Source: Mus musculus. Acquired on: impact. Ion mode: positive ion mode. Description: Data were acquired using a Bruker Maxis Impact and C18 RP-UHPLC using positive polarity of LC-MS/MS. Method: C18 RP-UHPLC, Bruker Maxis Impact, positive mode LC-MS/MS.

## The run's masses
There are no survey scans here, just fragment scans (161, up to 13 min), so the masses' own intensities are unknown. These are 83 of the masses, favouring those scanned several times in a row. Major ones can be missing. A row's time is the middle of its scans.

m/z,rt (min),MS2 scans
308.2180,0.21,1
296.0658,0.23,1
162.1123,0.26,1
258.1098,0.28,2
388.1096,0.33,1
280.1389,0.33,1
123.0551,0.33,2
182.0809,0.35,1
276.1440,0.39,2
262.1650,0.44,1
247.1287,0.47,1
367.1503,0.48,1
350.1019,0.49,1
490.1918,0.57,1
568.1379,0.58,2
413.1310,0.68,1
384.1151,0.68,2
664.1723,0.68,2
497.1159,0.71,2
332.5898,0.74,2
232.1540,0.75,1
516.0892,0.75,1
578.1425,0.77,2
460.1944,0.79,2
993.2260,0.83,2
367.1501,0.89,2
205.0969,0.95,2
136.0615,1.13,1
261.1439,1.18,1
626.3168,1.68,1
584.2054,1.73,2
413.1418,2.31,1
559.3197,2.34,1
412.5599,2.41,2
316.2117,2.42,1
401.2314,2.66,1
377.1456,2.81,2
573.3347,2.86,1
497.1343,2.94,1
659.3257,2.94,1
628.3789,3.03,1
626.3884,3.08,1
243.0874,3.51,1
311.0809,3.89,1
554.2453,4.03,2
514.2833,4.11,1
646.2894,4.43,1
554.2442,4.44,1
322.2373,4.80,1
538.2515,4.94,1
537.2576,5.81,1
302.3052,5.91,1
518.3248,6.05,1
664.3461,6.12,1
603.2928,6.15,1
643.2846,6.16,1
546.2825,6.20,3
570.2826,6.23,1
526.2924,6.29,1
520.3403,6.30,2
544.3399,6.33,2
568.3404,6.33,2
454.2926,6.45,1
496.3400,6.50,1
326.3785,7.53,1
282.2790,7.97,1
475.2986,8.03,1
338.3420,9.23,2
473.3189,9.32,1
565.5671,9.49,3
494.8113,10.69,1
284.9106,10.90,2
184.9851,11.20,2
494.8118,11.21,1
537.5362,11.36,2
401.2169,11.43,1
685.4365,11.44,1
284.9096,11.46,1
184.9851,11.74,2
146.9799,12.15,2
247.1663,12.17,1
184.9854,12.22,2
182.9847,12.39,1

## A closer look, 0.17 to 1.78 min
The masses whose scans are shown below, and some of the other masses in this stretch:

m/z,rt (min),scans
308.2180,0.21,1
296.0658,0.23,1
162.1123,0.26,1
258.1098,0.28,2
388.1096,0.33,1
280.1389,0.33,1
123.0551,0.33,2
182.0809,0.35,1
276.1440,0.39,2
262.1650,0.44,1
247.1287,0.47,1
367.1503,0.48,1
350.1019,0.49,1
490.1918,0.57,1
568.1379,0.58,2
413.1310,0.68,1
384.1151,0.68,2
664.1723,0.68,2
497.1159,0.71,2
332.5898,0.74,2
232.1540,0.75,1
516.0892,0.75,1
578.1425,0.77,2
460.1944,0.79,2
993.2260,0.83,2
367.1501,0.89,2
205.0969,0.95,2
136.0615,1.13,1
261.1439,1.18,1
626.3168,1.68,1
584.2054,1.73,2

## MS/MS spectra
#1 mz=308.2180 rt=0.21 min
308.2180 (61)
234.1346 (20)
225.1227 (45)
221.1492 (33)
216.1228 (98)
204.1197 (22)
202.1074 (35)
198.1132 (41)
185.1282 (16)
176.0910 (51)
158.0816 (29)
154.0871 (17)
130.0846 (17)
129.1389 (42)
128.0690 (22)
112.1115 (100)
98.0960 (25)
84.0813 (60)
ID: C13H30N3O5+; most likely C13H29N3O5 as [M+H]+. No structure assigned.
Peaks: 84.0813 C5H10N+; 98.0960 C6H12N+; 112.1115 C7H14N+; 129.1389 C7H17N2+; 154.0871 C8H12NO2+; 158.0816 C7H12NO3+; 176.0910 C7H14NO4+; 198.1132 C10H16NO3+; 216.1228 C10H18NO4+; 221.1492 C9H21N2O4+ (loss of C4H9NO); 308.2180 precursor
Structure candidates for C13H29N3O5 [M+H]+, most likely first: NCCCNCCCCNCC(=O)C(O)C(O)C(O)CO (in silico), p=0.17; none of these, p=0.83

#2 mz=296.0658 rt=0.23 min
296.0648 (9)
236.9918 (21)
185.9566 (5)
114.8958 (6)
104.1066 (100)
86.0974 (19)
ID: [M+K]+ of C8H20NO6P, probably Glycero-3-phosphocholine, C[N+](C)(C)CCOP(=O)([O-])OCC(O)CO. Class: Glycerophospholipids.
Peaks: 104.1066 C5H14NO+ choline; 236.9918 C5H11KO6P+ (piece *CCOP(=O)([O-])OCC(O)CO); 296.0648 precursor
Structure candidates for C8H20NO6P [M+K]+, most likely first: Glycero-3-phosphocholine, C[N+](C)(C)CCOP(=O)([O-])OCC(O)CO, p=0.87; none of these, p=0.13

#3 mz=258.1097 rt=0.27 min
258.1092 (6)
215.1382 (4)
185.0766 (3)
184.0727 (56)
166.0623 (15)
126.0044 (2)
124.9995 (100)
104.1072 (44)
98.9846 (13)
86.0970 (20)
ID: Appears at about the same time as scan 2, and the two masses fit one molecule, C8H20NO6P, as [M+K]+ there and [M+H]+ here. Level 2: Glycero-3-phosphocholine | C8H20NO6P | [M+H]+ | C[N+](C)(C)CCOP(=O)([O-])OCC(O)CO.
Peaks: 86.0970 C5H12N+; 98.9846 H4O4P+; 104.1072 C5H14NO+ choline; 124.9995 C2H6O4P+; 166.0623 C5H13NO3P+ (piece *P(=O)([O-])OCC[N+](C)(C)C); 184.0727 C5H15NO4P+ phosphocholine head group; 258.1092 precursor

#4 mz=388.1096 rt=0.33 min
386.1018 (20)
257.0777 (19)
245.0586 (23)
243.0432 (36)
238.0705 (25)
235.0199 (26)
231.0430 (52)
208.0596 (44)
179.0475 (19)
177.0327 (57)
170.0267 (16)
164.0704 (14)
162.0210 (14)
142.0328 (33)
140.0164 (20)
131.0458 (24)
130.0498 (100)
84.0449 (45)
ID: By mass alone: 130.0498 C5H8NO3+, 84.0449 C4H6NO+. Often a marker: 84.0449 (glutamate or glutamine fragment); isomers are possible. No formula scored well. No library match.

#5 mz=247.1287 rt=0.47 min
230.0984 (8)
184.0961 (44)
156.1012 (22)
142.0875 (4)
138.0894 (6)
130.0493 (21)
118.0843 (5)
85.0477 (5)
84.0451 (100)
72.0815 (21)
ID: C10H19N2O5+; most likely C10H18N2O5 as [M+H]+. No structure assigned. This scan alone may not settle the call.
Peaks: 72.0815 C4H10N+; 84.0451 C4H6NO+; 130.0493 C5H8NO3+; 156.1012 C8H14NO2+ (loss of C2H5NO3); 184.0961 C9H14NO3+ (loss of CH5NO2)
Structure candidates for C10H18N2O5 [M+H]+, most likely first: gamma-glutamylvaline, CC(C)C(NC(=O)CCC(N)C(=O)O)C(=O)O, p=0.40; 2-amino-5-[[(1S)-1-carboxybutyl]amino]-5-oxopentanoic acid, CCCC(NC(=O)CCC(N)C(=O)O)C(=O)O, p=0.05; none of these, p=0.55

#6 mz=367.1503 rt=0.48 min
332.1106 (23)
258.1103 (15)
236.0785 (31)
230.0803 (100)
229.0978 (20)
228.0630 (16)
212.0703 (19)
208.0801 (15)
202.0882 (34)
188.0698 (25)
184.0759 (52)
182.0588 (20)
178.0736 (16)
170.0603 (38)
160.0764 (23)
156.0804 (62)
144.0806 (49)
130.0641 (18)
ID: Possibly a dimer of the ion at 184.0759. By mass alone: 156.0804 C11H10N+, 144.0806 C10H10N+. No formula scored well. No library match.

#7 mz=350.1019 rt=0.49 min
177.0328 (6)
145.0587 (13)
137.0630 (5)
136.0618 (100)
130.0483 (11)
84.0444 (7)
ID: By mass alone: 136.0618 C5H6N5+, 84.0444 C4H6NO+. Often a marker: 136.0618 (protonated adenine); isomers are possible. No formula scored well. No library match.

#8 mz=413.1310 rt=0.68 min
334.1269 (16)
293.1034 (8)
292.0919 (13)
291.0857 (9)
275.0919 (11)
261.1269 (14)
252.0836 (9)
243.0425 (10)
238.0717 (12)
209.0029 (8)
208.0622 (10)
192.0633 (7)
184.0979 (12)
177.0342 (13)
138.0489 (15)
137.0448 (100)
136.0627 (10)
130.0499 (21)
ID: By mass alone: 130.0499 C5H8NO3+. No formula scored well. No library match.

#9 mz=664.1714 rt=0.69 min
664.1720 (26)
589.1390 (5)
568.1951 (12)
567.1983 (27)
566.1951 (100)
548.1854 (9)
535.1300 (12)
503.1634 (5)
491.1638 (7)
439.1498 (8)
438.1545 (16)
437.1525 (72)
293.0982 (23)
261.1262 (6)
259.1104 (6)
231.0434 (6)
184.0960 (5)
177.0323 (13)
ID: Neutral losses: H3PO4 to 566.1951, C5H7NO3 to 535.1300. No formula scored well. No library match.

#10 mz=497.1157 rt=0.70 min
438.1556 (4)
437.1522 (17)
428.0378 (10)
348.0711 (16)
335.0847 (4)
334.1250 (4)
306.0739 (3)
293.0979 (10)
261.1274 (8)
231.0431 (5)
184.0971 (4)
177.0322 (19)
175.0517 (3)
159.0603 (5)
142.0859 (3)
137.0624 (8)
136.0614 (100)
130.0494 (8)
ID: By mass alone: 136.0614 C5H6N5+, 130.0494 C5H8NO3+. Often a marker: 136.0614 (protonated adenine); isomers are possible. No formula scored well. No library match.

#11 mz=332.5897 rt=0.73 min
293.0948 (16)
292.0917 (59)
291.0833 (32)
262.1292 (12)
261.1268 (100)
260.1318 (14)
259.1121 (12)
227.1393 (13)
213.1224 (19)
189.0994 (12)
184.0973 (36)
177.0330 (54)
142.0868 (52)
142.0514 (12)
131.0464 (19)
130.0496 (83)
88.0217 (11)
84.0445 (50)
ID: By mass alone: 130.0496 C5H8NO3+, 84.0445 C4H6NO+. Often a marker: 84.0445 (glutamate or glutamine fragment); isomers are possible. No formula scored well. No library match.

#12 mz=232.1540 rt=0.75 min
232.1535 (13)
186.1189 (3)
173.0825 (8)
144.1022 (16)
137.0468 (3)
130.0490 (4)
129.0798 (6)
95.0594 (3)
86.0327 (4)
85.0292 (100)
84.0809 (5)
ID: Composition C11H22NO4+; not identified further. This scan alone may not settle the call.
Peaks: 84.0809 C5H10N+; 85.0292 C4H5O2+; 130.0490 C5H8NO3+; 144.1022 C7H14NO2+ (loss of C4H8O2); 232.1535 precursor

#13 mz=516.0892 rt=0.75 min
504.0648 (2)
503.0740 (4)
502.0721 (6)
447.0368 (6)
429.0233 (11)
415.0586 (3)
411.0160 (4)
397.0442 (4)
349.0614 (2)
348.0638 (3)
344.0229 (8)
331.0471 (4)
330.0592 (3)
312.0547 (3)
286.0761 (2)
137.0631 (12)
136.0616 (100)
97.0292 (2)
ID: C14H24N5O12P2+; most likely C14H23N5O12P2 as [M+H]+. No structure assigned.
Peaks: 136.0616 C5H6N5+; 502.0721 C13H22N5O12P2+ (loss of CH2)
Structure candidates for C14H23N5O12P2 [M+H]+, most likely first: CC(O)C(O)COP(=O)(O)OP(=O)(O)OCC1OC(n2cnc3c(N)ncnc32)C(O)C1O, p=0.50; none of these, p=0.50

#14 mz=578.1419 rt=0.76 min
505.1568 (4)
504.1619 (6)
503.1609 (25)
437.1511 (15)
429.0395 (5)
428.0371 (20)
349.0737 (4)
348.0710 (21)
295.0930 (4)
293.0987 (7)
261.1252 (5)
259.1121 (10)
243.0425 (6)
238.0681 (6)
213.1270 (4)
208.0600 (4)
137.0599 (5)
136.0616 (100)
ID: By mass alone: 137.0599 C8H9O2+, 136.0616 C5H6N5+. Often a marker: 136.0616 (protonated adenine); isomers are possible. No formula scored well. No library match.

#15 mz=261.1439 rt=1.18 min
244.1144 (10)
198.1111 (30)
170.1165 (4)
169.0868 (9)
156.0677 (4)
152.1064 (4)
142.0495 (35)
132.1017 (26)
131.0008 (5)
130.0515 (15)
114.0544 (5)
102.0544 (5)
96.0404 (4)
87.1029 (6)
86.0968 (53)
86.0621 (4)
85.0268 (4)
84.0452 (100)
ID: C11H21N2O5+; most likely C11H20N2O5 as [M+H]+. No structure assigned. This scan alone may not settle the call.
Peaks: 84.0452 C4H6NO+; 86.0968 C5H12N+; 102.0544 C4H8NO2+; 114.0544 C5H8NO2+; 130.0515 C8H6N2+•; 132.1017 C6H14NO2+; 142.0495 C6H8NO3+; 152.1064 C9H14NO+; 169.0868 C9H13O3+ (loss of C2H8N2O2)
Structure candidates for C11H20N2O5 [M+H]+, most likely first: gamma-Glutamylleucine, CC(C)CC(NC(=O)CCC(N)C(=O)O)C(=O)O, p=0.19; gamma-Glu-Ile, CCC(C)C(NC(=O)CCC(N)C(=O)O)C(=O)O, p=0.11; 2-[[(4S)-4-amino-4-carboxybutanoyl]amino]hexanoic acid, CCCCC(NC(=O)CCC(N)C(=O)O)C(=O)O, p=0.03; none of these, p=0.67

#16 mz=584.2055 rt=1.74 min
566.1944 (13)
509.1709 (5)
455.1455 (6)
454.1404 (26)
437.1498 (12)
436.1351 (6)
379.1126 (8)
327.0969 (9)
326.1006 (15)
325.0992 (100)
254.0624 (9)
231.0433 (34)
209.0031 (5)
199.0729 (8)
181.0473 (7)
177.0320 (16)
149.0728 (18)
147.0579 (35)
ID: Best ion formula, uncertain: C21H38N5O10S2+.
Peaks: 147.0579 C5H11N2OS+; 209.0031 C4H5N2O8+; 379.1126 C9H23N4O10S+; 436.1351 C20H26N3O4S2+; 566.1944 C21H36N5O9S2+ (loss of H2O)

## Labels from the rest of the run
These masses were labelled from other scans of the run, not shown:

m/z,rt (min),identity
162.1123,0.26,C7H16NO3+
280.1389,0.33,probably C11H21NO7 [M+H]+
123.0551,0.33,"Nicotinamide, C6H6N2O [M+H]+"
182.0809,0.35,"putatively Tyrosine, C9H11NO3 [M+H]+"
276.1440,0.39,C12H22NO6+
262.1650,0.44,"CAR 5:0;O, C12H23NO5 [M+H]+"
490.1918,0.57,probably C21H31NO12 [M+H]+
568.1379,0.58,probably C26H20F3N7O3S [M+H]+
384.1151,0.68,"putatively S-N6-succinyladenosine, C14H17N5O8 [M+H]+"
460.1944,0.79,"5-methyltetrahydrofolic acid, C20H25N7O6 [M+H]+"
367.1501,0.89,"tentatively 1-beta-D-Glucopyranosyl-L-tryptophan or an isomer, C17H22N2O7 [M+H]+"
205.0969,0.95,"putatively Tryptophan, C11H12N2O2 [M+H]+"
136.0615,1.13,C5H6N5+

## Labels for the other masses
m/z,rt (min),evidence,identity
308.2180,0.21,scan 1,probably C13H29N3O5 [M+H]+
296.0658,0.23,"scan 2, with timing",probably [M+K]+ of the molecule that gives 258.1098 (putatively Glycero-3-phosphocholine)
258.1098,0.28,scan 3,"putatively Glycero-3-phosphocholine, C8H20NO6P [M+H]+"
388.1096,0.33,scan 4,not assigned
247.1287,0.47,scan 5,probably C10H18N2O5 [M+H]+
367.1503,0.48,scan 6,not assigned
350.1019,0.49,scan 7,not assigned
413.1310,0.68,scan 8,not assigned
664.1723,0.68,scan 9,not assigned
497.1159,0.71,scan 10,not assigned
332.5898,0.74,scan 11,not assigned
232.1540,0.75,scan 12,probably C11H22NO4+
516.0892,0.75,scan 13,probably C14H23N5O12P2 [M+H]+
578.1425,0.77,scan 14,not assigned
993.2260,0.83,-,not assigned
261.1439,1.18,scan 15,probably C11H20N2O5 [M+H]+
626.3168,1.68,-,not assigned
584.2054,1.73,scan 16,tentatively C21H38N5O10S2+

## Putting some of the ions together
- At 0.28 min, 2 masses probably come from one molecule, putatively Glycero-3-phosphocholine (C8H20NO6P): 258.1098 [M+H]+ and 296.0658 [M+K]+.